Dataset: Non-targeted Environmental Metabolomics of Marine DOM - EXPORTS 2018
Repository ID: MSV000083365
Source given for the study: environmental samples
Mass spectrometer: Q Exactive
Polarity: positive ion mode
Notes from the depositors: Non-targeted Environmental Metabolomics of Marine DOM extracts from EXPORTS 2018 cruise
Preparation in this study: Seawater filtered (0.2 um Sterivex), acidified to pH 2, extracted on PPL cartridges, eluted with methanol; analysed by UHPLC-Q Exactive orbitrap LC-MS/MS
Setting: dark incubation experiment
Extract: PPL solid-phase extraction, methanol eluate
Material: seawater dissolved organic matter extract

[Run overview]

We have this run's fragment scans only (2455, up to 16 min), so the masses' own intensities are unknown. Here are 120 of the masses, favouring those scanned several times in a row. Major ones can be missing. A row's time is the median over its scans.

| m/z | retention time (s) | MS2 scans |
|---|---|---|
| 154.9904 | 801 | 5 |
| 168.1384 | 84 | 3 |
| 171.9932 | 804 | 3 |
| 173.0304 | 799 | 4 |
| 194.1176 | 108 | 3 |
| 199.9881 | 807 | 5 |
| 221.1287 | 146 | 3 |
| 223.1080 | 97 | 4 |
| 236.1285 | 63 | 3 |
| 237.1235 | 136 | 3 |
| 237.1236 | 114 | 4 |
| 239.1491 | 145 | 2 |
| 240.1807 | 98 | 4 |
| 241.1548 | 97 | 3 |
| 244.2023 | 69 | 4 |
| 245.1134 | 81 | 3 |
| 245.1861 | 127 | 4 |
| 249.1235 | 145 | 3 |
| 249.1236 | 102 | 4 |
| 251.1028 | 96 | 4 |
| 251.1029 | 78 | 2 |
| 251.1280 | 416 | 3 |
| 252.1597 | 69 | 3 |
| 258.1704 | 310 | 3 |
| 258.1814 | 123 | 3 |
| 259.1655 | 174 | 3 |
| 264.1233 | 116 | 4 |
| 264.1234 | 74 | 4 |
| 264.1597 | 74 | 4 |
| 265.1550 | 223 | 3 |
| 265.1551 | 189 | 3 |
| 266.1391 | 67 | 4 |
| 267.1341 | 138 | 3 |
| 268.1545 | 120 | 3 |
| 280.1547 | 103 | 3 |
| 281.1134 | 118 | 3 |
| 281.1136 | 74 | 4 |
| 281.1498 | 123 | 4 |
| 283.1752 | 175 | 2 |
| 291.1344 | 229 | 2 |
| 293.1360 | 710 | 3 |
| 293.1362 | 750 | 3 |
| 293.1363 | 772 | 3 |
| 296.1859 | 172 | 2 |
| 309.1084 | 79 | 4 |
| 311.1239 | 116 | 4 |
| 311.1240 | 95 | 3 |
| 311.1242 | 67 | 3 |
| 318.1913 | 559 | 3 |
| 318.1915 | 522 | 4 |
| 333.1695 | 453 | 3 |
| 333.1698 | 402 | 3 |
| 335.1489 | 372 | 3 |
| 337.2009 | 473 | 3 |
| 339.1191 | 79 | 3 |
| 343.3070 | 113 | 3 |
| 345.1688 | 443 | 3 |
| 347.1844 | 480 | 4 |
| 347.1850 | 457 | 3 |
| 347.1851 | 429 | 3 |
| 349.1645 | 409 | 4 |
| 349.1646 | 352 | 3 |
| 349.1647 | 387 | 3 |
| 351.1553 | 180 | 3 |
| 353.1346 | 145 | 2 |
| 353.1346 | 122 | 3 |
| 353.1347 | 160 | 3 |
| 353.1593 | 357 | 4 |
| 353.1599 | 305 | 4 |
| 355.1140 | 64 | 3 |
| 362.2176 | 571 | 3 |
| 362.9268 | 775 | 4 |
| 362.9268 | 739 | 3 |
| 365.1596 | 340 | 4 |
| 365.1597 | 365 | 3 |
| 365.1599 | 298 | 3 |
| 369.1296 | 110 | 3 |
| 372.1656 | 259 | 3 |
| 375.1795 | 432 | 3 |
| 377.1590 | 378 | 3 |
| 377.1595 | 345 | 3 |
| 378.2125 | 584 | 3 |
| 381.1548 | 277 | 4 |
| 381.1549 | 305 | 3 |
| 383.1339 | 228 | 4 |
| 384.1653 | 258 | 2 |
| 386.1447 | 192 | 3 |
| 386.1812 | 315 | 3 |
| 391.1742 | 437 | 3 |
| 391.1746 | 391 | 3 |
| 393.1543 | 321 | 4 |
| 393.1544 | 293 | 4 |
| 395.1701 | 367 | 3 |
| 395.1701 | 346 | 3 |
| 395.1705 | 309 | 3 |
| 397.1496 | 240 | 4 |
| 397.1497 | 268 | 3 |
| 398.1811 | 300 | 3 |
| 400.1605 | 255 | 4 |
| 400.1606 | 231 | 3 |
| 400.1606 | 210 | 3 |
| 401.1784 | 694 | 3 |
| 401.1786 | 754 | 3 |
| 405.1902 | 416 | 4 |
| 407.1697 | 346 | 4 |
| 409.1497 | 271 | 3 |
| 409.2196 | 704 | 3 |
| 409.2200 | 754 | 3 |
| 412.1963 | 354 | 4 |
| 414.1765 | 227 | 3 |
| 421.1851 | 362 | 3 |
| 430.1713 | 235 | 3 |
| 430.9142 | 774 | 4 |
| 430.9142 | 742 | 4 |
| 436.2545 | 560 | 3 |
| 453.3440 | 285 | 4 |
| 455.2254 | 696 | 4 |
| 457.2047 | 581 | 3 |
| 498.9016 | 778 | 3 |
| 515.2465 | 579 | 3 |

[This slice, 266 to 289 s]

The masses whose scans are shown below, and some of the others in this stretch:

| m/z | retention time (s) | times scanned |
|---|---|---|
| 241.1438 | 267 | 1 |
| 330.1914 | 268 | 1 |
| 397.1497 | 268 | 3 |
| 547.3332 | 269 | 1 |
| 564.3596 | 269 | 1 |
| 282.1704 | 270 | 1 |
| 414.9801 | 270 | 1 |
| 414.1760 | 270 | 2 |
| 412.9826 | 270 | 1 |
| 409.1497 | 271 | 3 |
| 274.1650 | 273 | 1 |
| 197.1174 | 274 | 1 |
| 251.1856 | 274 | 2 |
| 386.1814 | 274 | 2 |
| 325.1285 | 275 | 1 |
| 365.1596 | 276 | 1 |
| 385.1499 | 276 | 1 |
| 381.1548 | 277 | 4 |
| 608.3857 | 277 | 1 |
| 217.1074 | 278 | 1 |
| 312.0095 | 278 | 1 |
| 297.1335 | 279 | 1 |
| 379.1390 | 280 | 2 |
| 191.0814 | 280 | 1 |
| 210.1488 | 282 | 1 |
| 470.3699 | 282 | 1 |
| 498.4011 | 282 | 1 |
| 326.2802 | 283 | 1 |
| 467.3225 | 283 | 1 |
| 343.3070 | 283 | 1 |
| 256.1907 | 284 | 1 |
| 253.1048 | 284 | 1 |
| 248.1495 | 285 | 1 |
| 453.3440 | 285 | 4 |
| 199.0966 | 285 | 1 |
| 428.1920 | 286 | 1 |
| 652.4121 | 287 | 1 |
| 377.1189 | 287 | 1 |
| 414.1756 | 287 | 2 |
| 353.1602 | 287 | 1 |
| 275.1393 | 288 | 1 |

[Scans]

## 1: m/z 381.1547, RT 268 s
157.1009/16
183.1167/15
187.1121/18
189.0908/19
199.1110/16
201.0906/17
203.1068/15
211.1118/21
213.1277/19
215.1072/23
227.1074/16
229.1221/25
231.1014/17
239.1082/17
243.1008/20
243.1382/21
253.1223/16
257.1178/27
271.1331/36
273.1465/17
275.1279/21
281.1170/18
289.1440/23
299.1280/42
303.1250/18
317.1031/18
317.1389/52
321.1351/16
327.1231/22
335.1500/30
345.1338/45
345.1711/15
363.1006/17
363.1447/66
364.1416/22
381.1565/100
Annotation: Ion C19H25O8+, likely [M+H]+ of C19H24O8; structure open.
Assigned peaks: 157.1009: C12H13+; 183.1167: C14H15+ loss of C5H10O8; 187.1121: C13H15O+ loss of C6H10O7; 189.0908: C12H13O2+ loss of C7H12O6; 199.1110: C14H15O+ loss of C5H10O7; 201.0906: C13H13O2+ loss of C6H12O6; 203.1068: C13H15O2+ loss of C6H10O6; 211.1118: C15H15O+ loss of C4H10O7; 213.1277: C15H17O+ loss of C4H8O7; 215.1072: C14H15O2+ loss of C5H10O6; 227.1074: C15H15O2+ loss of C4H10O6; 229.1221: C15H17O2+ loss of C4H8O6; 231.1014: C14H15O3+ loss of C5H10O5; 243.1008: C15H15O3+ loss of C4H10O5; 243.1382: C16H19O2+ loss of C3H6O6; 253.1223: C17H17O2+; 257.1178: C16H17O3+ loss of C3H8O5; 271.1331: C17H19O3+ loss of C2H6O5; 275.1279: C16H19O4+ loss of C3H6O4; 281.1170: C18H17O3+; 289.1440: C17H21O4+ loss of C2H4O4; 299.1280: C18H19O4+; 317.1031: C17H17O6+; 317.1389: C18H21O5+ loss of CH2O2 + H2O; 327.1231: C19H19O5+ loss of 3 H2O; 335.1500: C18H23O6+ loss of CH2O2; 345.1338: C19H21O6+ loss of 2 H2O; 363.1447: C19H23O7+ loss of H2O; 381.1565: C19H25O8+ (precursor)

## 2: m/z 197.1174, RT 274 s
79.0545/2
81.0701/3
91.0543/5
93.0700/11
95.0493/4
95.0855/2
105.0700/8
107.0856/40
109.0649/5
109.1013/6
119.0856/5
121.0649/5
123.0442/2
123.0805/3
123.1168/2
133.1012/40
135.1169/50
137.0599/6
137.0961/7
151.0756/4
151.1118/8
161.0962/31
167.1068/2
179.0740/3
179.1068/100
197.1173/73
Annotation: [M+H]+ of Loliolide (C11H16O3); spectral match. CC1(C)CC(O)CC2(C)OC(=O)C=C12.
Assigned peaks: 79.0545: C6H7+ loss of C5H10O3; 81.0701: C6H9+ loss of C5H8O3; 91.0543: C7H7+ loss of C4H10O3; 93.0700: C7H9+ loss of C4H8O3; 95.0493: C6H7O+ loss of C5H10O2; 95.0855: C7H11+ loss of C4H6O3; 105.0700: C8H9+ loss of C3H8O3; 107.0856: C8H11+ loss of C3H6O3; 109.0649: C7H9O+ loss of C4H8O2; 109.1013: C8H13+ loss of C3H4O3; 119.0856: C9H11+ loss of C2H6O3; 121.0649: C8H9O+ loss of C3H8O2; 123.0442: C7H7O2+ loss of C4H10O; 123.1168: C9H15+ loss of C2H2O3; 133.1012: C10H13+ loss of CH2O2 + H2O; 135.1169: C10H15+ loss of CH2O3; 137.0599: C8H9O2+ loss of C3H8O; 137.0961: C9H13O+ loss of C2H4O2; 151.0756: C9H11O2+ loss of C2H6O; 151.1118: C10H15O+ loss of CH2O2; 161.0962: C11H13O+ loss of 2 H2O; 179.1068: C11H15O2+ loss of H2O; 197.1173: C11H17O3+ (precursor)

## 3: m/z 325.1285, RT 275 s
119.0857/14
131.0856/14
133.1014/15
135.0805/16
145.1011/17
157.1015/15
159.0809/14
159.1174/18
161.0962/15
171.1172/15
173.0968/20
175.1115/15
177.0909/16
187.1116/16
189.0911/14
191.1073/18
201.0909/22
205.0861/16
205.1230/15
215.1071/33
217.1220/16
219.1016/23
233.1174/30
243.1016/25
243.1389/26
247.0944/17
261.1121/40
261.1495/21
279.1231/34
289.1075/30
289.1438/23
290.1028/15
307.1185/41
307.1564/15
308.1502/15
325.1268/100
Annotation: Ion C16H21O7+, likely [M+H]+ of C16H20O7; structure open.
Assigned peaks: 119.0857: C9H11+; 131.0856: C10H11+ loss of C6H10O7; 133.1014: C10H13+ loss of C6H8O7; 135.0805: C9H11O+ loss of C7H10O6; 145.1011: C11H13+ loss of C5H8O7; 157.1015: C12H13+ loss of C4H8O7; 159.0809: C11H11O+ loss of C5H10O6; 159.1174: C12H15+ loss of C4H6O7; 161.0962: C11H13O+ loss of C5H8O6; 171.1172: C13H15+ loss of C3H6O7; 173.0968: C12H13O+ loss of C4H8O6; 175.1115: C12H15O+ loss of C4H6O6; 177.0909: C11H13O2+ loss of C5H8O5; 187.1116: C13H15O+ loss of C3H6O6; 189.0911: C12H13O2+ loss of C4H8O5; 191.1073: C12H15O2+ loss of C4H6O5; 201.0909: C13H13O2+ loss of C3H8O5; 205.0861: C12H13O3+ loss of C4H8O4; 205.1230: C13H17O2+ loss of C3H4O5; 215.1071: C14H15O2+ loss of C2H6O5; 217.1220: C14H17O2+ loss of C2H4O5; 219.1016: C13H15O3+ loss of C3H6O4; 233.1174: C14H17O3+ loss of C2H4O4; 243.1016: C15H15O3+; 261.1121: C15H17O4+ loss of CH2O2 + H2O; 279.1231: C15H19O5+ loss of CH2O2; 289.1075: C16H17O5+ loss of 2 H2O; 307.1185: C16H19O6+ loss of H2O; 325.1268: C16H21O7+ (precursor)

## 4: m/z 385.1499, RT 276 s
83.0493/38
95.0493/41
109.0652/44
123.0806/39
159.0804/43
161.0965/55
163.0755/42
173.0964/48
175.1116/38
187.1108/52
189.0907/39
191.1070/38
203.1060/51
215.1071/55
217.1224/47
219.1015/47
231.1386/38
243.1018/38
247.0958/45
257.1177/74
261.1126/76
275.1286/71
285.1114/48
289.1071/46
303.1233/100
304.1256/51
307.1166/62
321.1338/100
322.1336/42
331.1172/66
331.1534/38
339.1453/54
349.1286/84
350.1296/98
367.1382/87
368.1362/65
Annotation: Ion C18H25O9+, likely [M+H]+ of C18H24O9; structure open.
Assigned peaks: 83.0493: C5H7O+; 95.0493: C6H7O+; 109.0652: C7H9O+; 159.0804: C11H11O+; 161.0965: C11H13O+; 163.0755: C10H11O2+; 173.0964: C12H13O+; 175.1116: C12H15O+; 189.0907: C12H13O2+ loss of C6H12O7; 191.1070: C12H15O2+ loss of C6H10O7; 203.1060: C13H15O2+ loss of C5H10O7; 215.1071: C14H15O2+ loss of C4H10O7; 217.1224: C14H17O2+ loss of C4H8O7; 219.1015: C13H15O3+ loss of C5H10O6; 231.1386: C15H19O2+ loss of C3H6O7; 243.1018: C15H15O3+; 247.0958: C14H15O4+ loss of C4H10O5; 257.1177: C16H17O3+; 261.1126: C15H17O4+ loss of C3H8O5; 275.1286: C16H19O4+ loss of C2H6O5; 285.1114: C17H17O4+; 289.1071: C16H17O5+; 303.1233: C17H19O5+; 307.1166: C16H19O6+ loss of C2H6O3; 321.1338: C17H21O6+ loss of CH2O2 + H2O; 331.1172: C18H19O6+ loss of 3 H2O; 339.1453: C17H23O7+ loss of CH2O2; 349.1286: C18H21O7+ loss of 2 H2O; 367.1382: C18H23O8+ loss of H2O

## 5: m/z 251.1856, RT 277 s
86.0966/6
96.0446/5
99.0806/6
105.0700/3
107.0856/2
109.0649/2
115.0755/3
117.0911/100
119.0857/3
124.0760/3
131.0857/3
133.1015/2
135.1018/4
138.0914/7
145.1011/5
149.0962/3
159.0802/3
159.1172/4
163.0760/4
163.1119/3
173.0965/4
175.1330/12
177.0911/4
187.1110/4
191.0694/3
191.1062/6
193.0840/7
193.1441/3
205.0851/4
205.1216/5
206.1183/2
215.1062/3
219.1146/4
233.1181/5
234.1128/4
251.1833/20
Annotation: Ion C12H27O5+, likely [M+H]+ of C12H26O5; structure open.
Assigned peaks: 99.0806: C6H11O+; 117.0911: C6H13O2+ loss of C6H14O3; 175.1330: C9H19O3+ loss of C3H8O2; 251.1833: C12H27O5+ (precursor)

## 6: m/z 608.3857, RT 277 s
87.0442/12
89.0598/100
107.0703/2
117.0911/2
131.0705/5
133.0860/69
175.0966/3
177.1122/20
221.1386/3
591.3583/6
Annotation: Level 3: C26H54O14 | [M+NH4]+ | HO-PEG13-OH or isomer | OCCOCCOCCOCCOCCOCCOCCOCCOCCOCCOCCOCCOCCO.
Assigned peaks: 87.0442: C4H7O2+; 89.0598: C4H9O2+; 117.0911: C6H13O2+; 133.0860: C6H13O3+; 177.1122: C8H17O4+; 221.1386: C10H21O5+

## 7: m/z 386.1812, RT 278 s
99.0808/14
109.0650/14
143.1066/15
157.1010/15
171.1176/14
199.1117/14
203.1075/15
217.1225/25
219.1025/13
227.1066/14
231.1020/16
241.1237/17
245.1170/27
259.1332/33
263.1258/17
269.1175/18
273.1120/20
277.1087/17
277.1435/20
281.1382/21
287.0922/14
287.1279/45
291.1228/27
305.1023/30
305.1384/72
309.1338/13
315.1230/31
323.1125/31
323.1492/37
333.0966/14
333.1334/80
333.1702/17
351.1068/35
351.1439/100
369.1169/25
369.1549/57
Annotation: Ion C18H28NO8+, likely [M+NH4]+ of C18H24O8; structure open.
Assigned peaks: 99.0808: C6H11O+; 109.0650: C7H9O+; 143.1066: C8H15O2+; 157.1010: C12H13+; 171.1176: C13H15+; 199.1117: C14H15O+; 203.1075: C13H15O2+ loss of C5H13NO6; 217.1225: C14H17O2+ loss of C4H11NO6; 219.1025: C13H15O3+ loss of C5H13NO5; 227.1066: C15H15O2+; 245.1170: C15H17O3+; 259.1332: C16H19O3+; 269.1175: C17H17O3+; 273.1120: C16H17O4+; 277.1435: C16H21O4+ loss of C2H7NO4; 281.1382: C15H21O5+ loss of C3H7NO3; 287.0922: C16H15O5+; 287.1279: C17H19O4+; 291.1228: C16H19O5+; 305.1023: C16H17O6+; 305.1384: C17H21O5+; 309.1338: C16H21O6+ loss of C2H7NO2; 315.1230: C18H19O5+; 323.1125: C16H19O7+; 323.1492: C17H23O6+ loss of CH5NO2; 333.1334: C18H21O6+ loss of 2 H2O + NH3; 351.1439: C18H23O7+ loss of H2O + NH3; 369.1549: C18H25O8+ loss of NH3

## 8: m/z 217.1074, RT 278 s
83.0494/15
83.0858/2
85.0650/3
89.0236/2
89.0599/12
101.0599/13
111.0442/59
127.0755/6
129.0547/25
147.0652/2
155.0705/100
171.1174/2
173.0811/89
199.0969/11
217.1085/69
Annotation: The ion is C10H17O5+.
Assigned peaks: 83.0494: C5H7O+ loss of C5H10O4; 89.0599: C4H9O2+ loss of C6H8O3; 101.0599: C5H9O2+ loss of C5H8O3; 111.0442: C6H7O2+ loss of C4H10O3; 127.0755: C7H11O2+ loss of C3H6O3; 129.0547: C6H9O3+ loss of C4H8O2; 155.0705: C8H11O3+ loss of C2H6O2; 173.0811: C8H13O4+ loss of C2H4O; 199.0969: C10H15O4+ loss of H2O; 217.1085: C10H17O5+ (precursor)

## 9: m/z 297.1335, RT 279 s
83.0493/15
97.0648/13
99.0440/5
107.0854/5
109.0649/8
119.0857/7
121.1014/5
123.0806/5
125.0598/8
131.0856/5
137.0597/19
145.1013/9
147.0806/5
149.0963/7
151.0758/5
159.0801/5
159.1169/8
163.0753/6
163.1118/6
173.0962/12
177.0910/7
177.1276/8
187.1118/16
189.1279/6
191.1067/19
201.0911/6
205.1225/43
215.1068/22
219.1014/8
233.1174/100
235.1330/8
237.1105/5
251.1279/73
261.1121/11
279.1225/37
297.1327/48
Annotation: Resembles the [M+H]+ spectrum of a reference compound (CC1C(=O)OC2C1CCC1(C)C(=O)C(=O)C(O)C(C)C21, m/z 281.1384); the precursor differs by +O. Likely C15H20O6, observed as [M+H]+. Treat the relationship as a lead only.
Assigned peaks: 83.0493: C5H7O+; 97.0648: C6H9O+; 99.0440: C5H7O2+ loss of C10H14O4; 107.0854: C8H11+ loss of C7H10O6; 109.0649: C7H9O+ loss of C8H12O5; 119.0857: C9H11+ loss of C6H10O6; 121.1014: C9H13+ loss of C6H8O6; 125.0598: C7H9O2+ loss of C8H12O4; 131.0856: C10H11+ loss of C5H10O6; 145.1013: C11H13+ loss of C4H8O6; 147.0806: C10H11O+ loss of C5H10O5; 149.0963: C10H13O+ loss of C5H8O5; 151.0758: C9H11O2+ loss of C6H10O4; 159.0801: C11H11O+ loss of C4H10O5; 163.0753: C10H11O2+ loss of C5H10O4; 163.1118: C11H15O+ loss of C4H6O5; 173.0962: C12H13O+ loss of C3H8O5; 177.0910: C11H13O2+ loss of C4H8O4; 177.1276: C12H17O+ loss of C3H4O5; 187.1118: C13H15O+ loss of C2H6O5; 189.1279: C13H17O+ loss of C2H4O5; 191.1067: C12H15O2+ loss of C3H6O4; 205.1225: C13H17O2+ loss of C2H4O4; 215.1068: C14H15O2+; 233.1174: C14H17O3+ loss of CH2O2 + H2O; 235.1330: C14H19O3+ loss of CH2O3; 251.1279: C14H19O4+ loss of CH2O2; 261.1121: C15H17O4+ loss of 2 H2O; 279.1225: C15H19O5+ loss of H2O; 297.1327: C15H21O6+ (precursor)

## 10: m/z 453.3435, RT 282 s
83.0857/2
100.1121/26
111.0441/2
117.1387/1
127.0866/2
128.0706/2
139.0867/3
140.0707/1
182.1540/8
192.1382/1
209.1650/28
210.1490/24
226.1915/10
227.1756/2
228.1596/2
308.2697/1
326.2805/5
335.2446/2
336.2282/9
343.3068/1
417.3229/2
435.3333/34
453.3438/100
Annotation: The ion is C24H45N4O4+.
Assigned peaks: 83.0857: C6H11+; 100.1121: C6H14N+; 111.0441: C6H7O2+; 127.0866: C6H11N2O+; 128.0706: C6H10NO2+; 139.0867: C7H11N2O+; 182.1540: C11H20NO+; 209.1650: C12H21N2O+; 210.1490: C12H20NO2+; 226.1915: C12H24N3O+; 227.1756: C12H23N2O2+; 228.1596: C12H22NO3+; 326.2805: C18H36N3O2+ loss of C6H9NO2; 335.2446: C18H31N4O2+ loss of C6H14O2; 336.2282: C18H30N3O3+ loss of C6H15NO; 417.3229: C24H41N4O2+ loss of 2 H2O; 435.3333: C24H43N4O3+ loss of H2O; 453.3438: C24H45N4O4+ (precursor)

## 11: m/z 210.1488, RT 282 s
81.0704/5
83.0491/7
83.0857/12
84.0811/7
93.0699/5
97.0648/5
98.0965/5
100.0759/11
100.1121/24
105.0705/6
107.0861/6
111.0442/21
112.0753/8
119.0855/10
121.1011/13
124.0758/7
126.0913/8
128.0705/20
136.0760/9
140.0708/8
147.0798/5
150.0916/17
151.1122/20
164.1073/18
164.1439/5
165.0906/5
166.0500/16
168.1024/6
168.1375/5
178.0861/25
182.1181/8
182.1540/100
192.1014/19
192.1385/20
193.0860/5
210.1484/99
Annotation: Tentative composition C12H20NO2+.
Assigned peaks: 81.0704: C6H9+ loss of C6H11NO2; 83.0491: C5H7O+ loss of C7H13NO; 83.0857: C6H11+ loss of C6H9NO2; 84.0811: C5H10N+ loss of C7H10O2; 93.0699: C7H9+ loss of C5H11NO2; 97.0648: C6H9O+ loss of C6H11NO; 98.0965: C6H12N+ loss of C6H8O2; 100.0759: C5H10NO+ loss of C7H10O; 100.1121: C6H14N+ loss of C6H6O2; 105.0705: C8H9+ loss of C4H11NO2; 107.0861: C8H11+ loss of C4H9NO2; 111.0442: C6H7O2+ loss of C6H13N; 112.0753: C6H10NO+ loss of C6H10O; 119.0855: C9H11+ loss of C3H9NO2; 121.1011: C9H13+ loss of C3H7NO2; 124.0758: C7H10NO+ loss of C5H10O; 126.0913: C7H12NO+ loss of C5H8O; 128.0705: C6H10NO2+ loss of C6H10; 136.0760: C8H10NO+ loss of C4H10O; 140.0708: C7H10NO2+ loss of C5H10; 147.0798: C10H11O+; 150.0916: C9H12NO+ loss of C3H8O; 151.1122: C10H15O+ loss of C2H5NO; 164.1073: C10H14NO+ loss of C2H6O; 164.1439: C11H18N+ loss of CH2O2; 165.0906: C10H13O2+ loss of C2H7N; 168.1024: C9H14NO2+ loss of C3H6; 168.1375: C10H18NO+ loss of C2H2O; 182.1181: C10H16NO2+ loss of C2H4; 182.1540: C11H20NO+ loss of CO; 192.1385: C12H18NO+ loss of H2O; 210.1484: C12H20NO2+ (precursor)

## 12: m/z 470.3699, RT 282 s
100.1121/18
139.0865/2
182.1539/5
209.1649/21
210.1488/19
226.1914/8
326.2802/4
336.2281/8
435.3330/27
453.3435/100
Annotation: Tentatively O=C1CCCCC(=O)NCCCCCCNC(=O)CCCCC(=O)NCCCCCCN1 (C24H44N4O4, [M+NH4]+).
Assigned peaks: 100.1121: C6H14N+; 182.1539: C11H20NO+; 209.1649: C12H21N2O+; 210.1488: C12H20NO2+; 226.1914: C12H24N3O+; 326.2802: C18H36N3O2+ loss of C6H12N2O2; 435.3330: C24H43N4O3+ loss of H2O + NH3; 453.3435: C24H45N4O4+ loss of NH3
Ranked candidates for C24H44N4O4 [M+NH4]+: O=C1CCCCC(=O)NCCCCCCNC(=O)CCCCC(=O)NCCCCCCN1 (68%); none of these (32%)

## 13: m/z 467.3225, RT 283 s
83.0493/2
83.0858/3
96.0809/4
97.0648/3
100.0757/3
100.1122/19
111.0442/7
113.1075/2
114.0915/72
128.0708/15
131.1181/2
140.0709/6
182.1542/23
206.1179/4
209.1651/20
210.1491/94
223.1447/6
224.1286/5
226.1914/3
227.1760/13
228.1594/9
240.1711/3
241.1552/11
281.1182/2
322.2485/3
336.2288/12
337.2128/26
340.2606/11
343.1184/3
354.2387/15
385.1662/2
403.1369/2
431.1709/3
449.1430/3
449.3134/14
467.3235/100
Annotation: Ion C24H43N4O5+, likely [M+H]+ of C24H42N4O5; structure open.
Assigned peaks: 100.1122: C6H14N+; 111.0442: C6H7O2+; 114.0915: C6H12NO+; 128.0708: C6H10NO2+; 140.0709: C7H10NO2+; 182.1542: C11H20NO+; 209.1651: C12H21N2O+; 210.1491: C12H20NO2+; 223.1447: C12H19N2O2+; 224.1286: C12H18NO3+; 227.1760: C12H23N2O2+; 228.1594: C12H22NO3+; 241.1552: C12H21N2O3+; 336.2288: C18H30N3O3+ loss of C6H13NO2; 337.2128: C18H29N2O4+ loss of C6H14N2O; 340.2606: C18H34N3O3+ loss of C6H9NO2; 354.2387: C18H32N3O4+ loss of C6H11NO; 449.3134: C24H41N4O4+ loss of H2O; 467.3235: C24H43N4O5+ (precursor)

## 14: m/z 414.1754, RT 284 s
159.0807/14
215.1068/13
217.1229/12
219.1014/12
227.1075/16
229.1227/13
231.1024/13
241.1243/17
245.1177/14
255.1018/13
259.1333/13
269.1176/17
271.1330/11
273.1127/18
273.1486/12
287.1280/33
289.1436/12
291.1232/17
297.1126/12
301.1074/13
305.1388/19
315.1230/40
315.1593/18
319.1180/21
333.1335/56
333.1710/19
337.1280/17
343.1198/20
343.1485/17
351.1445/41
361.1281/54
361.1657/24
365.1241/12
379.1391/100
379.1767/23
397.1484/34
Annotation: Ion C19H28NO9+, likely [M+NH4]+ of C19H24O9; structure open.
Assigned peaks: 159.0807: C11H11O+; 215.1068: C14H15O2+ loss of C5H13NO7; 217.1229: C14H17O2+ loss of C5H11NO7; 219.1014: C13H15O3+ loss of C6H13NO6; 227.1075: C15H15O2+; 229.1227: C15H17O2+ loss of C4H11NO7; 231.1024: C14H15O3+ loss of C5H13NO6; 245.1177: C15H17O3+ loss of C4H11NO6; 255.1018: C16H15O3+; 259.1333: C16H19O3+ loss of C3H9NO6; 269.1176: C17H17O3+; 271.1330: C17H19O3+; 273.1127: C16H17O4+; 273.1486: C17H21O3+ loss of C2H7NO6; 287.1280: C17H19O4+; 289.1436: C17H21O4+ loss of C2H7NO5; 291.1232: C16H19O5+ loss of C3H9NO4; 297.1126: C18H17O4+; 301.1074: C17H17O5+; 305.1388: C17H21O5+ loss of C2H7NO4; 315.1230: C18H19O5+; 319.1180: C17H19O6+; 333.1335: C18H21O6+; 337.1280: C17H21O7+ loss of C2H7NO2; 351.1445: C18H23O7+ loss of CH5NO2; 361.1281: C19H21O7+ loss of 2 H2O + NH3; 365.1241: C18H21O8+; 379.1391: C19H23O8+ loss of H2O + NH3; 397.1484: C19H25O9+ loss of NH3

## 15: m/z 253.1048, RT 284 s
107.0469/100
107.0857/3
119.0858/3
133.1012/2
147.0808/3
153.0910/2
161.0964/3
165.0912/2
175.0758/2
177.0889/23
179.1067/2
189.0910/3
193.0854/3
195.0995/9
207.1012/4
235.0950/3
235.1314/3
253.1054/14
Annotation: Ion C11H18NaO5+, likely [M+Na]+ of C11H18O5; structure open. This ion alone may not settle the call.
Assigned peaks: 107.0469: C5H8NaO+ loss of C6H10O4; 177.0889: C9H14NaO2+ loss of C2H4O3; 195.0995: C9H16NaO3+ loss of C2H2O2; 253.1054: C11H18NaO5+ (precursor)

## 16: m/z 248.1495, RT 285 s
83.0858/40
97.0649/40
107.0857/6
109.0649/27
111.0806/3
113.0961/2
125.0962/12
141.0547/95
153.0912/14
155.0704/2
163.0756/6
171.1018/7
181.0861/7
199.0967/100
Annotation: Comes out with scan 15, and together they fit one molecule, C11H18O5, as [M+Na]+ there and [M+NH4]+ here. The ion is then C11H22NO5+.
Assigned peaks: 83.0858: C6H11+ loss of C5H11NO5; 97.0649: C6H9O+ loss of C5H13NO4; 107.0857: C8H11+; 109.0649: C7H9O+; 125.0962: C8H13O+ loss of C3H9NO4; 153.0912: C9H13O2+; 163.0756: C10H11O2+; 171.1018: C9H15O3+ loss of C2H7NO2; 181.0861: C10H13O3+; 199.0967: C10H15O4+

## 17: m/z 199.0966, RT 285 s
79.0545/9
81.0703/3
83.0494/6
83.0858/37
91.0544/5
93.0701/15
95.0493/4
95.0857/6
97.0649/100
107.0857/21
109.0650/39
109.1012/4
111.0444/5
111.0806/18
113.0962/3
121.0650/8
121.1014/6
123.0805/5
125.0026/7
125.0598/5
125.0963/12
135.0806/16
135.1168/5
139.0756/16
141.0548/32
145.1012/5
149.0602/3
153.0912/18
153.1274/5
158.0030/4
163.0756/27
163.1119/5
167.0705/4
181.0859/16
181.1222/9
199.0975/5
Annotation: The ion is C10H15O4+.
Assigned peaks: 79.0545: C6H7+ loss of C4H8O4; 83.0494: C5H7O+ loss of C5H8O3; 83.0858: C6H11+ loss of C4H4O4; 91.0544: C7H7+ loss of C3H8O4; 93.0701: C7H9+ loss of C3H6O4; 95.0493: C6H7O+ loss of C4H8O3; 95.0857: C7H11+ loss of C3H4O4; 97.0649: C6H9O+ loss of C4H6O3; 107.0857: C8H11+ loss of C2H4O4; 109.0650: C7H9O+ loss of C3H6O3; 109.1012: C8H13+ loss of C2H2O4; 111.0444: C6H7O2+ loss of C4H8O2; 111.0806: C7H11O+ loss of C3H4O3; 121.0650: C8H9O+ loss of C2H6O3; 121.1014: C9H13+ loss of CH2O4; 125.0598: C7H9O2+ loss of C3H6O2; 125.0963: C8H13O+ loss of C2H2O3; 135.0806: C9H11O+ loss of CH2O2 + H2O; 139.0756: C8H11O2+ loss of C2H4O2; 141.0548: C7H9O3+ loss of C3H6O; 153.0912: C9H13O2+ loss of CH2O2; 163.0756: C10H11O2+ loss of 2 H2O; 167.0705: C9H11O3+ loss of CH4O; 181.0859: C10H13O3+ loss of H2O; 199.0975: C10H15O4+ (precursor)

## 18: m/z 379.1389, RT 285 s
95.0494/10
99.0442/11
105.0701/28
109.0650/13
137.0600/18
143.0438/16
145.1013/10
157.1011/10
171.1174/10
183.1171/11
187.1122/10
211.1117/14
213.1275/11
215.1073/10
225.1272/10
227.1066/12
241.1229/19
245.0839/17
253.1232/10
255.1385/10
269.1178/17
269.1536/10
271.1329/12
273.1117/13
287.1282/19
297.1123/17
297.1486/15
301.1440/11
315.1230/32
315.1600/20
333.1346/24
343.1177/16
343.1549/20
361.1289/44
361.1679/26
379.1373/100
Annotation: Tentative composition C19H23O8+.
Assigned peaks: 95.0494: C6H7O+; 99.0442: C5H7O2+; 105.0701: C8H9+; 109.0650: C7H9O+; 137.0600: C8H9O2+; 145.1013: C11H13+; 157.1011: C12H13+; 171.1174: C13H15+; 183.1171: C14H15+ loss of C5H8O8; 187.1122: C13H15O+ loss of C6H8O7; 211.1117: C15H15O+ loss of C4H8O7; 213.1275: C15H17O+ loss of C4H6O7; 215.1073: C14H15O2+ loss of C5H8O6; 225.1272: C16H17O+ loss of C3H6O7; 227.1066: C15H15O2+ loss of C4H8O6; 241.1229: C16H17O2+ loss of C3H6O6; 253.1232: C17H17O2+ loss of C2H6O6; 255.1385: C17H19O2+ loss of C2H4O6; 269.1178: C17H17O3+ loss of C2H6O5; 271.1329: C17H19O3+ loss of C2H4O5; 273.1117: C16H17O4+ loss of C3H6O4; 287.1282: C17H19O4+ loss of C2H4O4; 297.1123: C18H17O4+; 301.1440: C18H21O4+ loss of CH2O4; 315.1230: C18H19O5+ loss of CH2O2 + H2O; 333.1346: C18H21O6+ loss of CH2O2; 343.1177: C19H19O6+ loss of 2 H2O; 361.1289: C19H21O7+ loss of H2O; 379.1373: C19H23O8+ (precursor)

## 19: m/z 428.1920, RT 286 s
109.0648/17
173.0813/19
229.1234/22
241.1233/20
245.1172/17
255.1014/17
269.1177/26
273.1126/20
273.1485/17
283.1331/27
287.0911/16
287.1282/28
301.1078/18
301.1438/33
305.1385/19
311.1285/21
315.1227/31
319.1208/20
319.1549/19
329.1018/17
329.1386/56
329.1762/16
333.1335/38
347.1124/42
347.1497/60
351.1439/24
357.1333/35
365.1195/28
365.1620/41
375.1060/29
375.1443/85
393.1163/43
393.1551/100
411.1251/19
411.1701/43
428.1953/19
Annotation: Ion C20H30NO9+, likely [M+NH4]+ of C20H26O9; structure open.
Assigned peaks: 109.0648: C7H9O+; 173.0813: C8H13O4+; 229.1234: C15H17O2+ loss of C5H13NO7; 245.1172: C15H17O3+ loss of C5H13NO6; 269.1177: C17H17O3+; 273.1485: C17H21O3+ loss of C3H9NO6; 283.1331: C18H19O3+; 287.1282: C17H19O4+; 301.1078: C17H17O5+; 301.1438: C18H21O4+; 305.1385: C17H21O5+ loss of C3H9NO4; 311.1285: C19H19O4+; 315.1227: C18H19O5+; 319.1549: C18H23O5+ loss of C2H7NO4; 329.1018: C18H17O6+; 329.1386: C19H21O5+; 333.1335: C18H21O6+; 347.1124: C18H19O7+; 347.1497: C19H23O6+; 351.1439: C18H23O7+ loss of C2H7NO2; 357.1333: C20H21O6+; 375.1443: C20H23O7+ loss of 2 H2O + NH3; 393.1551: C20H25O8+ loss of H2O + NH3; 428.1953: C20H30NO9+ (precursor)

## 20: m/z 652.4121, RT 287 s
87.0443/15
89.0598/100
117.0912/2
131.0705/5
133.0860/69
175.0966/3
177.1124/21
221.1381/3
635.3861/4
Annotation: Tentative: HO-PEG14-OH (C28H58O15, [M+NH4]+), OCCOCCOCCOCCOCCOCCOCCOCCOCCOCCOCCOCCOCCOCCO, or a close isomer.
Assigned peaks: 87.0443: C4H7O2+; 89.0598: C4H9O2+; 117.0912: C6H13O2+; 131.0705: C6H11O3+; 133.0860: C6H13O3+; 175.0966: C8H15O4+; 177.1124: C8H17O4+; 221.1381: C10H21O5+; 635.3861: C28H59O15+ loss of NH3

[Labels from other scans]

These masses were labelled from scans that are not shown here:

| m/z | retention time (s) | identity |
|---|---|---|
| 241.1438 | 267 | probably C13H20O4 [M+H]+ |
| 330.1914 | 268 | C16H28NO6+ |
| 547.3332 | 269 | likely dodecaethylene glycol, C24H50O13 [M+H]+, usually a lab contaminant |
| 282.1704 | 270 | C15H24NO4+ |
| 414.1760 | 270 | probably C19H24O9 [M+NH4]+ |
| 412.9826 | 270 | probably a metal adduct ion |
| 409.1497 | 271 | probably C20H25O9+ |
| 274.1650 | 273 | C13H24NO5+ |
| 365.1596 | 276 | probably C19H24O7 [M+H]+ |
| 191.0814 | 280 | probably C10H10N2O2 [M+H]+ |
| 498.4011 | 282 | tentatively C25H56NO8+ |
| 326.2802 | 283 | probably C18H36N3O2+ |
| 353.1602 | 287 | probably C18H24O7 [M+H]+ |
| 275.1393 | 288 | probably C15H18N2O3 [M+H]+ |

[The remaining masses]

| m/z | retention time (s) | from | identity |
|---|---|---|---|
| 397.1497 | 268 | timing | probably [M+H]+ of the molecule that gives 414.1760 (C19H24O9) |
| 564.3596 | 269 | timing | probably [M+NH4]+ of the molecule that gives 547.3332 (likely dodecaethylene glycol), usually a lab contaminant |
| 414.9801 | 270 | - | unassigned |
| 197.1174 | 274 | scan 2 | putatively Loliolide, C11H16O3 [M+H]+ |
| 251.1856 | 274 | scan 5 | probably C12H26O5 [M+H]+ |
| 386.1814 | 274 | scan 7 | probably C18H24O8 [M+NH4]+ |
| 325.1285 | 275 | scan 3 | probably C16H20O7 [M+H]+ |
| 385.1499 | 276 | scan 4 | probably C18H24O9 [M+H]+ |
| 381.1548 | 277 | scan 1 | probably C19H24O8 [M+H]+ |
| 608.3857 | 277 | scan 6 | tentatively HO-PEG13-OH or an isomer, C26H54O14 [M+NH4]+, usually a lab contaminant |
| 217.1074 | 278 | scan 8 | C10H17O5+ |
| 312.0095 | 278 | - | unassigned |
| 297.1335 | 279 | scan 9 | probably C15H20O6 [M+H]+ |
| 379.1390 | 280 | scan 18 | tentatively C19H23O8+ |
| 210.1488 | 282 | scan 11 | tentatively C12H20NO2+ |
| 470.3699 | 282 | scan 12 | tentatively O=C1CCCCC(=O)NCCCCCCNC(=O)CCCCC(=O)NCCCCCCN1, C24H44N4O4 [M+NH4]+, usually a lab contaminant |
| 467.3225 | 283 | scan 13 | probably C24H42N4O5 [M+H]+ |
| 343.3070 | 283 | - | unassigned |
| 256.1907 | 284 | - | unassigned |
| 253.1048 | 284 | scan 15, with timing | probably [M+Na]+ of the molecule that gives 248.1495 (C11H18O5) |
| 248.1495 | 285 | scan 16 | probably C11H18O5 [M+NH4]+ |
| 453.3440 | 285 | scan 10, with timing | probably [M+H]+ of the molecule that gives 470.3699 (tentatively O=C1CCCCC(=O)NCCCCCCNC(=O)CCCCC(=O)NCCCCCCN1), usually a lab contaminant |
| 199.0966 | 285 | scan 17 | C10H15O4+ |
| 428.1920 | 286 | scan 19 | probably C20H26O9 [M+NH4]+ |
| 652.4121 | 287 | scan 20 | tentatively HO-PEG14-OH or an isomer, C28H58O15 [M+NH4]+, usually a lab contaminant |
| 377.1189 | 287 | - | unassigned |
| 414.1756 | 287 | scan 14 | probably C19H24O9 [M+NH4]+ |

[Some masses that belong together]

- At 269 s, 2 masses probably come from one molecule, likely dodecaethylene glycol (C24H50O13), usually a lab contaminant: 547.3332 [M+H]+ and 564.3596 [M+NH4]+.
- At 270 s, 2 masses probably come from one molecule, C19H24O9: 414.1760 [M+NH4]+ and 397.1497 [M+H]+.
- At 282 s, 2 masses probably come from one molecule, tentatively O=C1CCCCC(=O)NCCCCCCNC(=O)CCCCC(=O)NCCCCCCN1 (C24H44N4O4), usually a lab contaminant: 470.3699 [M+NH4]+ and 453.3440 [M+H]+.
- At 285 s, 2 masses probably come from one molecule, C11H18O5: 248.1495 [M+NH4]+ and 253.1048 [M+Na]+.